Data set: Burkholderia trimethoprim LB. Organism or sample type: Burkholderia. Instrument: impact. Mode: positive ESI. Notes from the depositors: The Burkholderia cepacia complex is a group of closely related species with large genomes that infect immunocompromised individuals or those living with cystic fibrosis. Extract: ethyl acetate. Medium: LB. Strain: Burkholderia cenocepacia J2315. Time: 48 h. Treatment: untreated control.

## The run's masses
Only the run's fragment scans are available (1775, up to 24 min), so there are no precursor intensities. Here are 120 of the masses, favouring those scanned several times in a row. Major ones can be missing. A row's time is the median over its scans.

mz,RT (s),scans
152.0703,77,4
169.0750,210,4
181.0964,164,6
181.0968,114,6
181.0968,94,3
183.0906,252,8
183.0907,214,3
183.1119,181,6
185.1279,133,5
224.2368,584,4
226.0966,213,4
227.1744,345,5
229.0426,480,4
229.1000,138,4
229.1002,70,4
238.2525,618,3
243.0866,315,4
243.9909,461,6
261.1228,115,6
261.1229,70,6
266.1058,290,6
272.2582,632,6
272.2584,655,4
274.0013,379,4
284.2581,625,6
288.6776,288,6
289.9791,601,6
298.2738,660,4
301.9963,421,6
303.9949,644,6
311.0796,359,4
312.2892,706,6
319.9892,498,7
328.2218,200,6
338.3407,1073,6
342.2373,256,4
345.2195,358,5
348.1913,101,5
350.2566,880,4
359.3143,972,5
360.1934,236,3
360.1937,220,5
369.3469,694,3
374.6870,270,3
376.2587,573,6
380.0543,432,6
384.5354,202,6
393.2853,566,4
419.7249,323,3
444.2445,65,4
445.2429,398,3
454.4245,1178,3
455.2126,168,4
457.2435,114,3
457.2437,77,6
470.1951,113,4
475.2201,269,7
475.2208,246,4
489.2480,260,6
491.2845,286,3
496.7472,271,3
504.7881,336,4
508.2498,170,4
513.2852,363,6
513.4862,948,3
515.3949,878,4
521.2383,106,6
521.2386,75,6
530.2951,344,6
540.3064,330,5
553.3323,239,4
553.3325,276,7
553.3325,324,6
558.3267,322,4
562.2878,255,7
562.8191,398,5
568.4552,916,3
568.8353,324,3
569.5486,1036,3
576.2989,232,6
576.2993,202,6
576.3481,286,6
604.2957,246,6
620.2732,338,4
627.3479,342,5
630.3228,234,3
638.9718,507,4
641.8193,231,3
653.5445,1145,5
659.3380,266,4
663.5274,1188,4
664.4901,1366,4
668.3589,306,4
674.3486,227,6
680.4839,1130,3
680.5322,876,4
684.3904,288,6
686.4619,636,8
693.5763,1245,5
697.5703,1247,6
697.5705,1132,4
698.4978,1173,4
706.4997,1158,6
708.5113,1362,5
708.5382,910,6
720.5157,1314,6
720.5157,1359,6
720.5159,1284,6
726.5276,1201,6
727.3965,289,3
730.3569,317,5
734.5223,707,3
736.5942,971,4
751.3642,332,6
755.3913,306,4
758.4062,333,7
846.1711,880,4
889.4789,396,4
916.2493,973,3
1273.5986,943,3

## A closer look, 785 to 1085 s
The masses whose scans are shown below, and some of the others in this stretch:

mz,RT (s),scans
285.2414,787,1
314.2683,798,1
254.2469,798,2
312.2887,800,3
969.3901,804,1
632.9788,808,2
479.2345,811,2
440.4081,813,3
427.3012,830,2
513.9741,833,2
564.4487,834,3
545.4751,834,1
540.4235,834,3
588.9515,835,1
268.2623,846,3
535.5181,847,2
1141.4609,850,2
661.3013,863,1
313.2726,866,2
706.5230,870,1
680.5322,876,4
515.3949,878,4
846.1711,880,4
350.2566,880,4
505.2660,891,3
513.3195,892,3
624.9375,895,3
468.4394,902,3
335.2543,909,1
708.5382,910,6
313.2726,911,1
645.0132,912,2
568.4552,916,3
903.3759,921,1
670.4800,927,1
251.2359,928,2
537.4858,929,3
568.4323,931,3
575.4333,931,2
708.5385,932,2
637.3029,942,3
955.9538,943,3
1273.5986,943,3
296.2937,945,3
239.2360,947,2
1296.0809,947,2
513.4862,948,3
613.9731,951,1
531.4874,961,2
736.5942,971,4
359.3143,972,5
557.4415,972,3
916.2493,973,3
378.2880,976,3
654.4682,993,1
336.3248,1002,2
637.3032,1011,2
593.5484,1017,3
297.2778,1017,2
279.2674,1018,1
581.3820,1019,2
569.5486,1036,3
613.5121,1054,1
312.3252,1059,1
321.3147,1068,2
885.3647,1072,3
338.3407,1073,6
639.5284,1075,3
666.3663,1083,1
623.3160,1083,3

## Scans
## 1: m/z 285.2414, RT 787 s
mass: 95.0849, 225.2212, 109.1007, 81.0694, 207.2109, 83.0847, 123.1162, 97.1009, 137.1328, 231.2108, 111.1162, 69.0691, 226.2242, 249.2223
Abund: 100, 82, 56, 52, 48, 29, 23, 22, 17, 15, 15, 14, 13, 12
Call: Composition C17H33O3+; not identified further. Estimated probability 0.99.
Assigned peaks: 231.2108: C17H27+ (loss of 3 H2O) | 225.2212: C15H29O+ (loss of C2H4O2) | 207.2109: C15H27+ (loss of C2H6O3) | 137.1328: C10H17+ | 123.1162: C9H15+ | 111.1162: C8H15+ | 109.1007: C8H13+ | 97.1009: C7H13+ | 95.0849: C7H11+ | 83.0847: C6H11+ | 81.0694: C6H9+ | 69.0691: C5H9+

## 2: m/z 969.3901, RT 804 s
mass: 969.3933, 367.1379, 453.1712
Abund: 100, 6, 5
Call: Likely formula C44H66O22 ([M+Na]+, ion C44H66NaO22+). A better scan would help confirm this. Estimated probability 0.78.
Assigned peaks: 969.3933: precursor | 367.1379: C18H23O8+
Structure candidates for C44H66O22 [M+Na]+, most likely first: CC1CC(=O)OC(C)CC(=O)OC(C)CC(=O)OC(C)CC(=O)OC(C)CC(=O)OC(C)CC(=O)OC(C)CC(=O)OC(C)CC(=O)OC(C)CC(=O)OC(C)CC(=O)OC(C)CC(=O)O1 (in silico), p=0.13 | not listed, p=0.87

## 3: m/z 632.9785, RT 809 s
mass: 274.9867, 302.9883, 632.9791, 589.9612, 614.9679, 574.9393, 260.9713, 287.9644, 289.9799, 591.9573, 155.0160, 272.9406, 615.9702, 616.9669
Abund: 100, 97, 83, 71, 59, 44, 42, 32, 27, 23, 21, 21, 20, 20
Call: Likely inorganic or metal-containing ion. Estimated probability 0.80.

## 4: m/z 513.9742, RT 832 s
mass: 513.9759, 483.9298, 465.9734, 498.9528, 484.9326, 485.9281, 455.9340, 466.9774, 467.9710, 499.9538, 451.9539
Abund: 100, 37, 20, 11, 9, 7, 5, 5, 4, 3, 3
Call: Formula only (level 4): ion C15H10BrFN7O8+; adduct uncertain.
Assigned peaks: 513.9759: precursor | 498.9528: C14H7BrFN7O8+• | 467.9710: C14H8BrFN7O6+ (loss of CH2O2) | 451.9539: C13H7BrN7O7+ (loss of C2H3FO)

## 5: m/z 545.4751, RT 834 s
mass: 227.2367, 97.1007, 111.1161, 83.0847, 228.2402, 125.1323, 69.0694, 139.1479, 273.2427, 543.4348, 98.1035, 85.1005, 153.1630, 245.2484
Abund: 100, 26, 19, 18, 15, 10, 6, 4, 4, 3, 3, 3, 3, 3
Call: Ion formula probably C32H65O6+. Another ion of the same compound would help confirm this. Estimated probability 0.75.
Assigned peaks: 227.2367: C15H31O+ | 139.1479: C10H19+ | 125.1323: C9H17+ | 111.1161: C8H15+ | 97.1007: C7H13+ | 83.0847: C6H11+ | 69.0694: C5H9+

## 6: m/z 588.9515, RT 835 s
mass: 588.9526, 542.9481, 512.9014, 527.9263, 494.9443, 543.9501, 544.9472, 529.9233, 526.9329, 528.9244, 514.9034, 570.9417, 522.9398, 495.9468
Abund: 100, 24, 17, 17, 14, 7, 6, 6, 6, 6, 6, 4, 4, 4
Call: Likely inorganic or metal-containing ion. Estimated probability 0.80.

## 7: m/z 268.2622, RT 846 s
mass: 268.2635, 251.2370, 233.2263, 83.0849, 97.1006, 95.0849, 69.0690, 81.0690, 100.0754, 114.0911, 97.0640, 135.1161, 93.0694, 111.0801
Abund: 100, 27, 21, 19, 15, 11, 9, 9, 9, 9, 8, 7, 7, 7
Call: Composition C17H34NO+; not identified further. Estimated probability 0.97.
Assigned peaks: 268.2635: precursor | 251.2370: C17H31O+ (loss of NH3) | 233.2263: C17H29+ (loss of H2O + NH3) | 135.1161: C10H15+ | 114.0911: C6H12NO+ | 111.0801: C7H11O+ | 100.0754: C5H10NO+ | 97.1006: C7H13+ | 97.0640: C6H9O+ | 95.0849: C7H11+ | 93.0694: C7H9+ | 83.0849: C6H11+ | 81.0690: C6H9+ | 69.0690: C5H9+

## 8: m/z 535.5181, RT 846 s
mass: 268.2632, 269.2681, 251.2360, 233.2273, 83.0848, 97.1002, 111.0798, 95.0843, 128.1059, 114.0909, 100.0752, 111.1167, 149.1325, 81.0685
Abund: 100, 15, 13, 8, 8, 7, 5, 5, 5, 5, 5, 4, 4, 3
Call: Composition C34H67N2O2+; not identified further. Estimated probability 0.94. Likely class: Fatty Acyls.
Assigned peaks: 268.2632: C17H34NO+ | 251.2360: C17H31O+ | 128.1059: C7H14NO+ | 114.0909: C6H12NO+ | 111.1167: C8H15+ | 111.0798: C7H11O+ | 100.0752: C5H10NO+ | 97.1002: C7H13+ | 95.0843: C7H11+ | 83.0848: C6H11+

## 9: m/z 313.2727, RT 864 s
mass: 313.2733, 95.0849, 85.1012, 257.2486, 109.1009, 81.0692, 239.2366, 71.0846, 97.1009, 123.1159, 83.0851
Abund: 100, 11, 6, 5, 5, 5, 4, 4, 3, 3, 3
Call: Composition C19H37O3+; not identified further. Estimated probability 1.00. Likely class: Glycerolipids.
Assigned peaks: 313.2733: precursor | 239.2366: C16H31O+ (loss of C3H6O2) | 123.1159: C9H15+ | 109.1009: C8H13+ | 97.1009: C7H13+ | 95.0849: C7H11+ | 85.1012: C6H13+ | 83.0851: C6H11+ | 81.0692: C6H9+ | 71.0846: C5H11+

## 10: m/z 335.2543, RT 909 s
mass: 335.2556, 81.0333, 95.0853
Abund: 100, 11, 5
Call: Composition C19H36NaO3+; not identified further. Another ion of the same compound would help confirm this. Estimated probability 0.98.
Assigned peaks: 335.2556: precursor | 95.0853: C7H11+ | 81.0333: C5H5O+

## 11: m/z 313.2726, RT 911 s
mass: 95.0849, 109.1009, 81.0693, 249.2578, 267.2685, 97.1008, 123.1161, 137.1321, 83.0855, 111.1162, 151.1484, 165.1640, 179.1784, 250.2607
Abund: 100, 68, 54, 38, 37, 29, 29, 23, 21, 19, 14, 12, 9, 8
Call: Composition C19H37O3+; not identified further. Estimated probability 1.00. Likely class: Fatty Acyls.
Assigned peaks: 267.2685: C18H35O+ (loss of CH2O2) | 249.2578: C18H33+ (loss of CH2O2 + H2O) | 179.1784: C13H23+ | 165.1640: C12H21+ | 151.1484: C11H19+ | 137.1321: C10H17+ | 123.1161: C9H15+ | 111.1162: C8H15+ | 109.1009: C8H13+ | 97.1008: C7H13+ | 95.0849: C7H11+ | 83.0855: C6H11+ | 81.0693: C6H9+

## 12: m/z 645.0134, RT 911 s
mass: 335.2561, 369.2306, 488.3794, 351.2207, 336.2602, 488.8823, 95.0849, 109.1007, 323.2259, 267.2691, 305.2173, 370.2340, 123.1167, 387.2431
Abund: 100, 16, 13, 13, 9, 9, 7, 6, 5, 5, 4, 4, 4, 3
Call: By mass alone: 109.1007 C8H13+, 95.0849 C7H11+.

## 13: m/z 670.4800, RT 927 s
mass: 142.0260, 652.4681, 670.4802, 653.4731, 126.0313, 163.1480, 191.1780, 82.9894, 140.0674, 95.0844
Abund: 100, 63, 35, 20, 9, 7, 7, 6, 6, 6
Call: Best formula C37H68NO7P as [M+H]+; not identified further.
Assigned peaks: 670.4802: precursor | 652.4681: C37H67NO6P+ (loss of H2O) | 191.1780: C14H23+ | 163.1480: C12H19+ | 142.0260: C2H9NO4P+ | 126.0313: C2H9NO3P+ | 95.0844: C7H11+ | 82.9894: H4O3P+

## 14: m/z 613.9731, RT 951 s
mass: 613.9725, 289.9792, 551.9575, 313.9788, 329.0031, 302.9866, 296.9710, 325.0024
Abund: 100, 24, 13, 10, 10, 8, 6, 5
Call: Likely inorganic or metal-containing ion. Estimated probability 0.80.

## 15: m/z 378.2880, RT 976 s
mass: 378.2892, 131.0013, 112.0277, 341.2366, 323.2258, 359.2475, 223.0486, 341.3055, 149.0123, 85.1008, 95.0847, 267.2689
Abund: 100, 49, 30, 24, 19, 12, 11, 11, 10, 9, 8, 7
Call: By mass alone: 95.0847 C7H11+, 85.1008 C6H13+.

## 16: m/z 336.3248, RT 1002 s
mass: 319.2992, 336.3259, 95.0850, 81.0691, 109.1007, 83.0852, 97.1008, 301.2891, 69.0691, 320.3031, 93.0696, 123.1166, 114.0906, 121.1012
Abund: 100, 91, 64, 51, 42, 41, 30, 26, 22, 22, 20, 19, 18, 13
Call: Likely formula C22H41NO ([M+H]+, ion C22H42NO+). Estimated probability 0.93.
Assigned peaks: 336.3259: precursor | 319.2992: C22H39O+ (loss of NH3) | 301.2891: C22H37+ (loss of H2O + NH3) | 123.1166: C9H15+ | 121.1012: C9H13+ | 114.0906: C6H12NO+ | 109.1007: C8H13+ | 97.1008: C7H13+ | 95.0850: C7H11+ | 93.0696: C7H9+ | 83.0852: C6H11+ | 81.0691: C6H9+ | 69.0691: C5H9+

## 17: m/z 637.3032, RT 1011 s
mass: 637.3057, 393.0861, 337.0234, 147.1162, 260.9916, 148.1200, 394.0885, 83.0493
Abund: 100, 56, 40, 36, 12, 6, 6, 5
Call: By mass alone: 147.1162 C11H15+, 83.0493 C5H7O+.

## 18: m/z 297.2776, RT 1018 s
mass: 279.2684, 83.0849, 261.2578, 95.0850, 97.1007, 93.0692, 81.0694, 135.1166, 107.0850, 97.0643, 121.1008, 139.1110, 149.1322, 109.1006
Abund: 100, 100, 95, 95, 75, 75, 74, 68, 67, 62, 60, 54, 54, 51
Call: Composition C19H37O2+; not identified further. Estimated probability 1.00.
Assigned peaks: 279.2684: C19H35O+ (loss of H2O) | 261.2578: C19H33+ (loss of 2 H2O) | 149.1322: C11H17+ | 139.1110: C9H15O+ | 135.1166: C10H15+ | 121.1008: C9H13+ | 109.1006: C8H13+ | 107.0850: C8H11+ | 97.1007: C7H13+ | 97.0643: C6H9O+ | 95.0850: C7H11+ | 93.0692: C7H9+ | 83.0849: C6H11+ | 81.0694: C6H9+

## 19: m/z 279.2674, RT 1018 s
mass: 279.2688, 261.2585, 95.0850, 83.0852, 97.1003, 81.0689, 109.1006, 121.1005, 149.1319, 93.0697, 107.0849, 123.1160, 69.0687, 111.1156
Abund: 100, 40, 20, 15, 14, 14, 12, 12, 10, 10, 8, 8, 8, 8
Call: Composition C19H35O+; not identified further. Estimated probability 1.00.
Assigned peaks: 279.2688: precursor | 261.2585: C19H33+ (loss of H2O) | 149.1319: C11H17+ | 123.1160: C9H15+ | 121.1005: C9H13+ | 111.1156: C8H15+ | 109.1006: C8H13+ | 107.0849: C8H11+ | 97.1003: C7H13+ | 95.0850: C7H11+ | 93.0697: C7H9+ | 83.0852: C6H11+ | 81.0689: C6H9+ | 69.0687: C5H9+

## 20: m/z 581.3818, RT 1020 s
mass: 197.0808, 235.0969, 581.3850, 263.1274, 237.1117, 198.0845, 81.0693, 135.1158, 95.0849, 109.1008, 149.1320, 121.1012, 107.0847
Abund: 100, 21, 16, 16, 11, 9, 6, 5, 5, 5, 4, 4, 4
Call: Formula candidates: C36H53O6+ 0.61. Under C36H53O6+: assigned ions: 263.1274 C15H19O4+, 237.1117 C13H17O4+, 235.0969 C13H15O4+, 197.0808 C10H13O4+, 149.1320 C11H17+, 135.1158 C10H15+, 109.1008 C8H13+, 95.0849 C7H11+, 81.0693 C6H9+.

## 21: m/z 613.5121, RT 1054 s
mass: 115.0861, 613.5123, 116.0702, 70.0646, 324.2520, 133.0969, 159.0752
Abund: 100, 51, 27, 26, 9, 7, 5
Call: Composition C35H69N2O6+; not identified further. Estimated probability 0.91. Likely class: Carboxylic acids and derivatives.
Assigned peaks: 613.5123: precursor | 324.2520: C19H34NO3+ | 159.0752: C6H11N2O3+ | 133.0969: C5H13N2O2+ | 116.0702: C5H10NO2+ | 115.0861: C5H11N2O+ | 70.0646: C4H8N+

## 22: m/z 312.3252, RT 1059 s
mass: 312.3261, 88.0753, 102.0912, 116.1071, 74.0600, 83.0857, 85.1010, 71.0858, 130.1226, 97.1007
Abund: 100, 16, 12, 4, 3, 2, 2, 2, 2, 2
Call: Likely formula C20H41NO ([M+H]+, ion C20H42NO+). Estimated probability 0.98. Likely class: Fatty Acyls.
Assigned peaks: 312.3261: precursor | 130.1226: C7H16NO+ | 116.1071: C6H14NO+ | 102.0912: C5H12NO+ | 97.1007: C7H13+ | 88.0753: C4H10NO+ | 85.1010: C6H13+ | 83.0857: C6H11+ | 74.0600: C3H8NO+ | 71.0858: C5H11+
Structure candidates for C20H41NO [M+H]+, most likely first: Icosanamide, CCCCCCCCCCCCCCCCCCCC(N)=O, p=0.50 | 3,7,11,15-tetramethylhexadecanamide, CC(C)CCCC(C)CCCC(C)CCCC(C)CC(N)=O, p=0.04 | not listed, p=0.46

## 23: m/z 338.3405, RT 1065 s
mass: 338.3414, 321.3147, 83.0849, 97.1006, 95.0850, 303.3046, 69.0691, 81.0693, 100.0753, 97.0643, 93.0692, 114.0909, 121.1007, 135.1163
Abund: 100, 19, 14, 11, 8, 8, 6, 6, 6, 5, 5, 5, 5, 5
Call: Composition C22H44NO+; not identified further. Estimated probability 1.00. Likely class: Fatty Acyls.
Assigned peaks: 338.3414: precursor | 321.3147: C22H41O+ (loss of NH3) | 303.3046: C22H39+ (loss of H2O + NH3) | 135.1163: C10H15+ | 121.1007: C9H13+ | 114.0909: C6H12NO+ | 100.0753: C5H10NO+ | 97.1006: C7H13+ | 97.0643: C6H9O+ | 95.0850: C7H11+ | 93.0692: C7H9+ | 83.0849: C6H11+ | 81.0693: C6H9+ | 69.0691: C5H9+

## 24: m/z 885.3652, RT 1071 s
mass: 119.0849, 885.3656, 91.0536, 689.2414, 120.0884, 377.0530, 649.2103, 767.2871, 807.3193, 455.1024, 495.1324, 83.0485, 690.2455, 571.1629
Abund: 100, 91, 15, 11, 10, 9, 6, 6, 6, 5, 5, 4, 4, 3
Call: [M+H]+ of C53H58O8P2; best candidate, uncertain: CC(C)(c1ccccc1)c1ccc(OP2(=O)OCC3(CO2)COP(=O)(Oc2ccc(C(C)(C)c4ccccc4)cc2C(C)(C)c2ccccc2)OC3)c(C(C)(C)c2ccccc2)c1. A better scan would help confirm this. Estimated probability 0.52.
Assigned peaks: 885.3656: precursor | 807.3193: C47H53O8P2+ (loss of C6H6) | 377.0530: C14H19O8P2+ | 119.0849: C9H11+ | 91.0536: C7H7+ | 83.0485: C5H7O+
Structure candidates for C53H58O8P2 [M+H]+, most likely first: CC(C)(c1ccccc1)c1ccc(OP2(=O)OCC3(CO2)COP(=O)(Oc2ccc(C(C)(C)c4ccccc4)cc2C(C)(C)c2ccccc2)OC3)c(C(C)(C)c2ccccc2)c1, p=0.52 | not listed, p=0.48

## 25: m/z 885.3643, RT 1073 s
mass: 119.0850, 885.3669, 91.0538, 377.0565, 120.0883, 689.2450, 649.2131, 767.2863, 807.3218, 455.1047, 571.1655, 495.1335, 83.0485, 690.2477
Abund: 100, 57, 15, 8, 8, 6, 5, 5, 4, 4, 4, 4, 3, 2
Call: [M+H]+ of C53H58O8P2; best candidate, uncertain: CC(C)(c1ccccc1)c1ccc(OP2(=O)OCC3(CO2)COP(=O)(Oc2ccc(C(C)(C)c4ccccc4)cc2C(C)(C)c2ccccc2)OC3)c(C(C)(C)c2ccccc2)c1. Estimated probability 0.55.
Assigned peaks: 885.3669: precursor | 807.3218: C47H53O8P2+ (loss of C6H6) | 119.0850: C9H11+ | 91.0538: C7H7+
Structure candidates for C53H58O8P2 [M+H]+, most likely first: CC(C)(c1ccccc1)c1ccc(OP2(=O)OCC3(CO2)COP(=O)(Oc2ccc(C(C)(C)c4ccccc4)cc2C(C)(C)c2ccccc2)OC3)c(C(C)(C)c2ccccc2)c1, p=0.55 | not listed, p=0.45

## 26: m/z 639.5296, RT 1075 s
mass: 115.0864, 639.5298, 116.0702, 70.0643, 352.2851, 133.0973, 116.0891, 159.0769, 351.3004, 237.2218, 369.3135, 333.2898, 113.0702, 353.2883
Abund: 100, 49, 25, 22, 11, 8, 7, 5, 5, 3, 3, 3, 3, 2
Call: Likely formula C37H70N2O6 ([M+H]+, ion C37H71N2O6+). Estimated probability 0.92. Likely class: Carboxylic acids and derivatives.
Assigned peaks: 639.5298: precursor | 352.2851: C21H38NO3+ | 351.3004: C21H39N2O2+ | 159.0769: C6H11N2O3+ | 133.0973: C5H13N2O2+ | 116.0702: C5H10NO2+ | 115.0864: C5H11N2O+ | 70.0643: C4H8N+

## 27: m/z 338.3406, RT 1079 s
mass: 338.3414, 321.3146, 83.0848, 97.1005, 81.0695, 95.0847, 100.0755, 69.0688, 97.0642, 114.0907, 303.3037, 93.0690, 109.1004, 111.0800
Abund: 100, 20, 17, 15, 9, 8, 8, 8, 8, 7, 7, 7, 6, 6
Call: Likely formula C22H43NO ([M+H]+, ion C22H44NO+). Estimated probability 0.96. Likely class: Fatty Acyls.
Assigned peaks: 338.3414: precursor | 321.3146: C22H41O+ (loss of NH3) | 303.3037: C22H39+ (loss of H2O + NH3) | 114.0907: C6H12NO+ | 111.0800: C7H11O+ | 109.1004: C8H13+ | 100.0755: C5H10NO+ | 97.1005: C7H13+ | 97.0642: C6H9O+ | 95.0847: C7H11+ | 93.0690: C7H9+ | 83.0848: C6H11+ | 81.0695: C6H9+ | 69.0688: C5H9+

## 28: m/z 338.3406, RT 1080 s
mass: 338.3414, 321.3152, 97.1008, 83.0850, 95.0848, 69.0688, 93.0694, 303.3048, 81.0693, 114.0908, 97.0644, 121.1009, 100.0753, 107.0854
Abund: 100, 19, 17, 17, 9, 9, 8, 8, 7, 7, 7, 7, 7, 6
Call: Likely formula C22H43NO ([M+H]+, ion C22H44NO+). Estimated probability 0.96. Likely class: Fatty Acyls.
Assigned peaks: 338.3414: precursor | 321.3152: C22H41O+ (loss of NH3) | 303.3048: C22H39+ (loss of H2O + NH3) | 121.1009: C9H13+ | 114.0908: C6H12NO+ | 107.0854: C8H11+ | 100.0753: C5H10NO+ | 97.1008: C7H13+ | 97.0644: C6H9O+ | 95.0848: C7H11+ | 93.0694: C7H9+ | 83.0850: C6H11+ | 81.0693: C6H9+ | 69.0688: C5H9+

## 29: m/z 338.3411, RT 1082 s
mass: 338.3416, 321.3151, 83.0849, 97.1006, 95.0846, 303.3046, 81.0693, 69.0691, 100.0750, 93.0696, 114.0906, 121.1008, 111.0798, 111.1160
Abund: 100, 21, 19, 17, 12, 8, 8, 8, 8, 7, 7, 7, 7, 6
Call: Likely formula C22H43NO ([M+H]+, ion C22H44NO+). Estimated probability 0.96. Likely class: Fatty Acyls.
Assigned peaks: 338.3416: precursor | 321.3151: C22H41O+ (loss of NH3) | 303.3046: C22H39+ (loss of H2O + NH3) | 121.1008: C9H13+ | 114.0906: C6H12NO+ | 111.1160: C8H15+ | 111.0798: C7H11O+ | 100.0750: C5H10NO+ | 97.1006: C7H13+ | 95.0846: C7H11+ | 93.0696: C7H9+ | 83.0849: C6H11+ | 81.0693: C6H9+ | 69.0691: C5H9+

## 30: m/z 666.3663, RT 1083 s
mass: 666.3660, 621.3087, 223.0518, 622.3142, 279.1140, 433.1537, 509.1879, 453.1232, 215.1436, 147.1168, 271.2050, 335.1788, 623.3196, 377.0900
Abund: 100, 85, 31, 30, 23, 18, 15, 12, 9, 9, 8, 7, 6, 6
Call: Mass differences fit C2H7N to 621.3087. By mass alone: 147.1168 C11H15+.

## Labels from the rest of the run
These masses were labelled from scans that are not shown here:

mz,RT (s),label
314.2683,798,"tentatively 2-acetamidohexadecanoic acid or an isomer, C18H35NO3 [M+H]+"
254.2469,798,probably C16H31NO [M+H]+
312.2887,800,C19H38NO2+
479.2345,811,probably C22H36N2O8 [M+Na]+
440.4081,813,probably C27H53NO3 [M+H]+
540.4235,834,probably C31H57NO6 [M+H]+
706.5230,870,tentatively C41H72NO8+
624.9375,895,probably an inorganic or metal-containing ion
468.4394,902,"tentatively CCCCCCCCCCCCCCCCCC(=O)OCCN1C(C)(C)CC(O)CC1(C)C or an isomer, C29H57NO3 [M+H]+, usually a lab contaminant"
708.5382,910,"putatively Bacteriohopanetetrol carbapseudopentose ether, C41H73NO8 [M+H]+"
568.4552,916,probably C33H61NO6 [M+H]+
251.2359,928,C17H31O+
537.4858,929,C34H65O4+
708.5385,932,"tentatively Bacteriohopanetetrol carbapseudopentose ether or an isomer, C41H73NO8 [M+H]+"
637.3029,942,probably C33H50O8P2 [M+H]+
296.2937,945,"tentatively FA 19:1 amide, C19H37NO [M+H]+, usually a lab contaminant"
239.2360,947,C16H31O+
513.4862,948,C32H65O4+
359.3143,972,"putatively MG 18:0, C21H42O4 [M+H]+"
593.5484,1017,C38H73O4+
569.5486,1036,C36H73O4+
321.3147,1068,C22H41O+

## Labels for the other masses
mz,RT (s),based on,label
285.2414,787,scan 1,C17H33O3+
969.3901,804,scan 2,probably C44H66O22 [M+Na]+
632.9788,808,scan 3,probably an inorganic or metal-containing ion
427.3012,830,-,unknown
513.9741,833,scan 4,C15H10BrFN7O8+
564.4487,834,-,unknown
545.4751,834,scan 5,tentatively C32H65O6+
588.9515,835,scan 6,probably an inorganic or metal-containing ion
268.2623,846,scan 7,C17H34NO+
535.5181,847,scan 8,C34H67N2O2+
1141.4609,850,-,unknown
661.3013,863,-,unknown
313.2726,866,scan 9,C19H37O3+
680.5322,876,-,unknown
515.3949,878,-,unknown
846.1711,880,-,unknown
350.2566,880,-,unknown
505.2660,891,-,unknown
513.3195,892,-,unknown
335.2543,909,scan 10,probably C19H36NaO3+
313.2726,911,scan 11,C19H37O3+
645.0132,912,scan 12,unknown
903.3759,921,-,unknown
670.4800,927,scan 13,probably C37H68NO7P [M+H]+
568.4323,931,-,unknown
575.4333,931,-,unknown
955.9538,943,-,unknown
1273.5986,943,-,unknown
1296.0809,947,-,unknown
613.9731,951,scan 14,probably an inorganic or metal-containing ion
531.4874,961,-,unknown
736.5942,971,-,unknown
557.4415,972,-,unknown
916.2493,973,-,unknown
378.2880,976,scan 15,unknown
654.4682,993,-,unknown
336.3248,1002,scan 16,probably C22H41NO [M+H]+
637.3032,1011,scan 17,unknown
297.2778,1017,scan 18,C19H37O2+
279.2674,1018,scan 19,C19H35O+
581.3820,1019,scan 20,unknown
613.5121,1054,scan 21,C35H69N2O6+
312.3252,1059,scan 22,probably C20H41NO [M+H]+
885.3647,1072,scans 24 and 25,"tentatively CC(C)(c1ccccc1)c1ccc(OP2(=O)OCC3(CO2)COP(=O)(Oc2ccc(C(C)(C)c4ccccc4)cc2C(C)(C)c2ccccc2)OC3)c(C(C)(C)c2ccccc2)c1, C53H58O8P2 [M+H]+, usually a lab contaminant"
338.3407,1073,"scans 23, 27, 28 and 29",probably C22H43NO [M+H]+
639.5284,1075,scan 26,probably C37H70N2O6 [M+H]+
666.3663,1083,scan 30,unknown
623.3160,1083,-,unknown